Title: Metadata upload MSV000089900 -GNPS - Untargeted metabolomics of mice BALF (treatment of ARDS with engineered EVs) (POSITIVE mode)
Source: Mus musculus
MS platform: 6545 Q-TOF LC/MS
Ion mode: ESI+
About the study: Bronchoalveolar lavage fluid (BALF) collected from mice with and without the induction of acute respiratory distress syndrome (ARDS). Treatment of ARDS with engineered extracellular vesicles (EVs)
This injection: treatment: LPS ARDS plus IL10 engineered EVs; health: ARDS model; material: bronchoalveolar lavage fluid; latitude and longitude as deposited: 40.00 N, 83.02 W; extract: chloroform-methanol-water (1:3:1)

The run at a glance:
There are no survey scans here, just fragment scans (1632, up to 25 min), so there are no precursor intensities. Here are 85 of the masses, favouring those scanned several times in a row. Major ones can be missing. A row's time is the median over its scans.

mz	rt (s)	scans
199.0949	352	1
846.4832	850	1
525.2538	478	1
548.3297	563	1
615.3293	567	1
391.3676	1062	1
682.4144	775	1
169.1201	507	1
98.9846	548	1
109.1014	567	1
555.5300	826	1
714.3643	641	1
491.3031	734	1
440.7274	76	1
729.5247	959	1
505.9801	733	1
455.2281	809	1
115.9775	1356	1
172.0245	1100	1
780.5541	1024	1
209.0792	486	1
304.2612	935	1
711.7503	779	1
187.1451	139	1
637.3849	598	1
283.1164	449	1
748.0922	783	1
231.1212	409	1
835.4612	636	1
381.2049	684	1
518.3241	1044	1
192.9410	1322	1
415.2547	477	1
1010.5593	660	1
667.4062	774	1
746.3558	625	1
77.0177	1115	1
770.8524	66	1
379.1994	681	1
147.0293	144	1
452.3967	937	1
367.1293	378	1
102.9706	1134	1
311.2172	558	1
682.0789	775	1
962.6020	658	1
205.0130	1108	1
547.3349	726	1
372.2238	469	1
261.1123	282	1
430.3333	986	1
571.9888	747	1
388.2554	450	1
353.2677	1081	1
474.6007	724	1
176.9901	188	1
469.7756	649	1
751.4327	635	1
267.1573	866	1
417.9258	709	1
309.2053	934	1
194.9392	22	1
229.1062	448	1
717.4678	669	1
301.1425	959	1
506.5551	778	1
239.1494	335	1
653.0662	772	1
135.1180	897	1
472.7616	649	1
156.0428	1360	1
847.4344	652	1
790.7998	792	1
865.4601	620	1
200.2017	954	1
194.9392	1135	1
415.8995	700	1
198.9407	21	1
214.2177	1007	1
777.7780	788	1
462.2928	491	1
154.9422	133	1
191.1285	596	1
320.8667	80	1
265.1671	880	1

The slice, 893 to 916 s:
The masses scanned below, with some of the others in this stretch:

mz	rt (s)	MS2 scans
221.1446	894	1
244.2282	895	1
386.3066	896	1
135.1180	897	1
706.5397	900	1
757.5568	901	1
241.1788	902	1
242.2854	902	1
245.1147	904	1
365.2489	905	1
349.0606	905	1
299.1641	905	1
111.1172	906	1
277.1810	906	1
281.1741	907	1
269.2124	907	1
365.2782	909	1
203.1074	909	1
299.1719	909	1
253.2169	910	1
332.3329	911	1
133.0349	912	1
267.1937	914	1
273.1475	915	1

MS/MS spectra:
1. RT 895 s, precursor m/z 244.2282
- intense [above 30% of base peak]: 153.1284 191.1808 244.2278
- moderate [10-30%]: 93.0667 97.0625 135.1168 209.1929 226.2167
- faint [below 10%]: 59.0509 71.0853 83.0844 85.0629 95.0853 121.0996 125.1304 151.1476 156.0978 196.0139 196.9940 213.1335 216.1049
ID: Tentative composition C14H30NO2+. This ion alone may not settle the call. (p = 0.78).
Fragment ions:
m/z 95.0853 C7H11+
m/z 151.1476 C11H19+
m/z 191.1808 C14H23+ (2 H2O + NH3 lost)
m/z 226.2167 C14H28NO+ (H2O lost)
m/z 244.2278 C14H30NO2+ (precursor)

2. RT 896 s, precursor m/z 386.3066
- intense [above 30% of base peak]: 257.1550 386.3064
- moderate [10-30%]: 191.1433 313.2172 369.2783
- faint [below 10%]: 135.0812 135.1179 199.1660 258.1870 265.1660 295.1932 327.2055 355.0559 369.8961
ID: [M+NH4]+ of C25H36O2; a weak lead is 2,2'-Methylenebis(6-tert-butyl-4-ethylphenol), CCc1cc(Cc2cc(CC)cc(C(C)(C)C)c2O)c(O)c(C(C)(C)C)c1 or something close to it. (p = 0.63).
Possible structures for C25H36O2 [M+NH4]+ (probability):
2,2'-Methylenebis(6-tert-butyl-4-ethylphenol), CCc1cc(Cc2cc(CC)cc(C(C)(C)C)c2O)c(O)c(C(C)(C)C)c1: 49%
Cc1cc(C(C)(C)C)c(O)c(C)c1Cc1c(C)cc(C(C)(C)C)c(O)c1C: 17%
not listed: 34%
Fragment ions:
m/z 135.0812 C9H11O+
m/z 191.1433 C13H19O+
m/z 257.1550 C17H21O2+
m/z 313.2172 C21H29O2+ (C4H11N lost)
m/z 369.2783 C25H37O2+ (NH3 lost)
m/z 386.3064 C25H40NO2+ (precursor)

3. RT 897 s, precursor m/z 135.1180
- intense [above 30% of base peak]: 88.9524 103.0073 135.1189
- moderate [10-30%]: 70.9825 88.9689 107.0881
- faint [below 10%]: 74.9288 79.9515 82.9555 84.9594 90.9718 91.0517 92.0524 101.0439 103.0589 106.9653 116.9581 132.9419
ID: Tentative composition C10H15+. Much of the strong signal is not assigned to this ion.

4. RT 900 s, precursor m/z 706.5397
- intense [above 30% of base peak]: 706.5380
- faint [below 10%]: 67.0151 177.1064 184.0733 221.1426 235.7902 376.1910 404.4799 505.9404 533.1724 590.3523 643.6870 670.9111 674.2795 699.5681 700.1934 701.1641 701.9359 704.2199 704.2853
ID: Lipid: PC 30:0 (C38H76NO8P, [M+H]+). Only the total of carbons and double bonds is known.
Fragment ions:
m/z 184.0733 C5H15NO4P+
m/z 706.5380 C38H77NO8P+ (precursor)

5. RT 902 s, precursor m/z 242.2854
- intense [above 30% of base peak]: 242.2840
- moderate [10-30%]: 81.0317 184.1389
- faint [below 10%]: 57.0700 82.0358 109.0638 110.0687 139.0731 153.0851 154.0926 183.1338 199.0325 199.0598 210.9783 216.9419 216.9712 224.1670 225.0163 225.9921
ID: Tentative composition C16H36N+.

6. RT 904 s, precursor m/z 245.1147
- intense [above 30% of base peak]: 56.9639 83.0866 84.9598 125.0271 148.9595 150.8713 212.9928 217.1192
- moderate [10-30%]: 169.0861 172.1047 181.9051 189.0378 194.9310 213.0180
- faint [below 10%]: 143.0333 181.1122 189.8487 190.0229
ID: Precursor loses CO to 217.1192.

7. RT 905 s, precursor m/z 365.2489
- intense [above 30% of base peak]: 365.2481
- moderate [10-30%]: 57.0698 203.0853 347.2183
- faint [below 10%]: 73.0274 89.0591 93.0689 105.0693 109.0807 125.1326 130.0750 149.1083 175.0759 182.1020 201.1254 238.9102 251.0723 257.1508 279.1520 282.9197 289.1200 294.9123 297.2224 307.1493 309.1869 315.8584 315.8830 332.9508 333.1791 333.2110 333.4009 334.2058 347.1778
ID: Precursor loses CH5N to 334.2058, C4H8 to 309.1869.

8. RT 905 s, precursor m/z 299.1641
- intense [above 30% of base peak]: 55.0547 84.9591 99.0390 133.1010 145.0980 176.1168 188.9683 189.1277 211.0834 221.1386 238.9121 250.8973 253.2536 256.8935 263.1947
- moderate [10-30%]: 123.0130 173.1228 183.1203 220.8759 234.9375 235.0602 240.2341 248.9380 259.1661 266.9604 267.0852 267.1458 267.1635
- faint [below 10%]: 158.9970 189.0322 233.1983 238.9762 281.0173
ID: The ion is C17H24NaO3+. This ion alone may not settle the call. Much of the strong signal is not assigned to this ion.

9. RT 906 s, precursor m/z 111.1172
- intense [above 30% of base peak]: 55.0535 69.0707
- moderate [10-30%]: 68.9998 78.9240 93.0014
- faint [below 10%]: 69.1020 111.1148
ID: The ion is C8H15+. (p = 0.98).
Fragment ions:
m/z 55.0535 C4H7+ (C4H8 lost)
m/z 69.0707 C5H9+ (C3H6 lost)

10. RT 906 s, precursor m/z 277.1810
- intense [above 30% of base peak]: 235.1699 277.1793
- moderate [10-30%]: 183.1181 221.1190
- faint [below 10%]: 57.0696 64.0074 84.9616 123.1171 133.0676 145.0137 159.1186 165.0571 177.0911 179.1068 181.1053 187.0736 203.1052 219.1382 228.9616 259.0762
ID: The ion is C17H25O3+. (p = 0.99).
Possible structures for C17H24O3 [M+H]+ (probability):
(3,6-ditert-butyl-2-formylphenyl) acetate, CC(=O)Oc1c(C(C)(C)C)ccc(C(C)(C)C)c1C=O: 9%
(2,6-ditert-butyl-4-formylphenyl) acetate, CC(=O)Oc1c(C(C)(C)C)cc(C=O)cc1C(C)(C)C: 4%
CC(=O)OC=C1C=C(C(C)(C)C)C(=O)C(C(C)(C)C)=C1: 3%
not listed: 84%
Fragment ions:
m/z 57.0696 C4H9+
m/z 123.1171 C9H15+
m/z 179.1068 C11H15O2+ (C6H10O lost)
m/z 183.1181 C14H15+
m/z 219.1382 C14H19O2+ (C3H6O lost)
m/z 221.1190 C13H17O3+ (C4H8 lost)
m/z 235.1699 C15H23O2+ (C2H2O lost)
m/z 277.1793 C17H25O3+ (precursor)

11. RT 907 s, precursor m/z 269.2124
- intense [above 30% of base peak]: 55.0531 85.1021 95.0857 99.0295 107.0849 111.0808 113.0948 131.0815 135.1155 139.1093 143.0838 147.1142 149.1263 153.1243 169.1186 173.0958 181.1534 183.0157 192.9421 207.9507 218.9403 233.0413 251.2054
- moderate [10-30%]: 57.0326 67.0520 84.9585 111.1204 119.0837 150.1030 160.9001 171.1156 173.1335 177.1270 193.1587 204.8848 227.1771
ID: Tentative composition C16H29O3+. Much of the strong signal is not assigned to this ion.

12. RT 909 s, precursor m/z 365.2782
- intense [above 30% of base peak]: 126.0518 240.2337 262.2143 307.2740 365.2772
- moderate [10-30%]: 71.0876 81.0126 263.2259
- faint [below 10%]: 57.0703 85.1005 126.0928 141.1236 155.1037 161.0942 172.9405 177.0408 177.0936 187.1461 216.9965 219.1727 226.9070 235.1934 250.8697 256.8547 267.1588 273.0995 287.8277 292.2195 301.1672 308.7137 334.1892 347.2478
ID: Likely Lauramidopropyl betaine, CCCCCCCCCCCC(=O)NCCC[N+](C)(C)CC(=O)[O-] or a close isomer (C19H38N2O3, [M+Na]+). (p = 0.90). Class: Carboxylic acids and derivatives.
Fragment ions:
m/z 85.1005 C6H13+
m/z 126.0518 C4H9NNaO2+
m/z 161.0942 C9H14NaO+
m/z 240.2337 C15H30NO+
m/z 262.2143 C15H29NNaO+
m/z 365.2772 C19H38N2NaO3+ (precursor)

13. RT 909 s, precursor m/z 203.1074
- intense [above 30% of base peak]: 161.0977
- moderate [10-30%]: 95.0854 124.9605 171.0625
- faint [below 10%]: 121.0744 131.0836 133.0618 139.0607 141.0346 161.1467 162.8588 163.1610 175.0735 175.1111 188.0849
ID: Likely formula C13H14O2 ([M+H]+, ion C13H15O2+). (p = 0.86).
Possible structures for C13H14O2 [M+H]+ (probability):
octadecanoyl-[ACP], C=C(C)C1Cc2cc(C(C)=O)ccc2O1: 19%
CC(=O)c1ccc2c(c1)C=CC(C)(C)O2: 7%
not listed: 74%
Fragment ions:
m/z 95.0854 C7H11+
m/z 161.0977 C11H13O+ (C2H2O lost)

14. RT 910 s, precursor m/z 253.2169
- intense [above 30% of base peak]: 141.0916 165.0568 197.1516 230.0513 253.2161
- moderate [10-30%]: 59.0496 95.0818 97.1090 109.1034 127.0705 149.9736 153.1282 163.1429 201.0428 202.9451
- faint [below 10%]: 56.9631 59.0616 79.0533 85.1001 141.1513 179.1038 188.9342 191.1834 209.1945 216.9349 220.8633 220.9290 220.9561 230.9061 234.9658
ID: Tentative composition C16H29O2+. Much of the strong signal is not assigned to this ion.

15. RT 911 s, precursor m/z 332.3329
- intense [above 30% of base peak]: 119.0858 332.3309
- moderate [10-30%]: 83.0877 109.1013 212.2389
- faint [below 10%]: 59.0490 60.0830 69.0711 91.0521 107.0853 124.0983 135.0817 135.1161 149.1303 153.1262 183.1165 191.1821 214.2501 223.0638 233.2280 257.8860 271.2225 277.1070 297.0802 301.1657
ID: The ion is C23H42N+. (p = 0.93).
Fragment ions:
m/z 107.0853 C8H11+
m/z 109.1013 C8H13+
m/z 119.0858 C9H11+
m/z 135.1161 C10H15+
m/z 212.2389 C14H30N+
m/z 332.3309 C23H42N+ (precursor)

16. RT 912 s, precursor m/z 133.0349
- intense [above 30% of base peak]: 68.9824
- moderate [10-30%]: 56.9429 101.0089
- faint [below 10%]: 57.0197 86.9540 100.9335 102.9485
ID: Probably not a sample metabolite as such: magnesium adduct ion, MgC3H9O4+. (p = 0.74)

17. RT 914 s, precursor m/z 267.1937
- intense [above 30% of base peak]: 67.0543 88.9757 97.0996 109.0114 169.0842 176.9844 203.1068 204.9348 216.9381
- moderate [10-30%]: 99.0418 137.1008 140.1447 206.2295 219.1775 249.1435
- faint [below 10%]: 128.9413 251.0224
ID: Unknown.

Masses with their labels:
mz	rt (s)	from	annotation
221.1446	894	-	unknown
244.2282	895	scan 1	tentatively C14H30NO2+
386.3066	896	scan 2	tentatively 2,2'-Methylenebis(6-tert-butyl-4-ethylphenol) or an isomer, C25H36O2 [M+NH4]+, usually a lab contaminant
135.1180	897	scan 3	tentatively C10H15+ (the spectrum may be mixed)
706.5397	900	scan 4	PC 30:0, C38H76NO8P [M+H]+
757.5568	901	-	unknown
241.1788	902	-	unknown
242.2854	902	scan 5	tentatively C16H36N+
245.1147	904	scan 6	unknown
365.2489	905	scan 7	unknown
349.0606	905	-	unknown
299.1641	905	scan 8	probably C17H24NaO3+ (the spectrum may be mixed)
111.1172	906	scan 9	C8H15+
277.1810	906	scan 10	C17H25O3+
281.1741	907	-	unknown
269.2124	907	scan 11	tentatively C16H29O3+ (the spectrum may be mixed)
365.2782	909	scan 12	likely Lauramidopropyl betaine or an isomer, C19H38N2O3 [M+Na]+, usually a lab contaminant
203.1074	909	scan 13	probably C13H14O2 [M+H]+
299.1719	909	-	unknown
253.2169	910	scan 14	tentatively C16H29O2+ (the spectrum may be mixed)
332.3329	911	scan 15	C23H42N+
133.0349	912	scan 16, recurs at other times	probably a magnesium adduct ion (perhaps background, or a peak's tail)
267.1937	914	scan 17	unknown
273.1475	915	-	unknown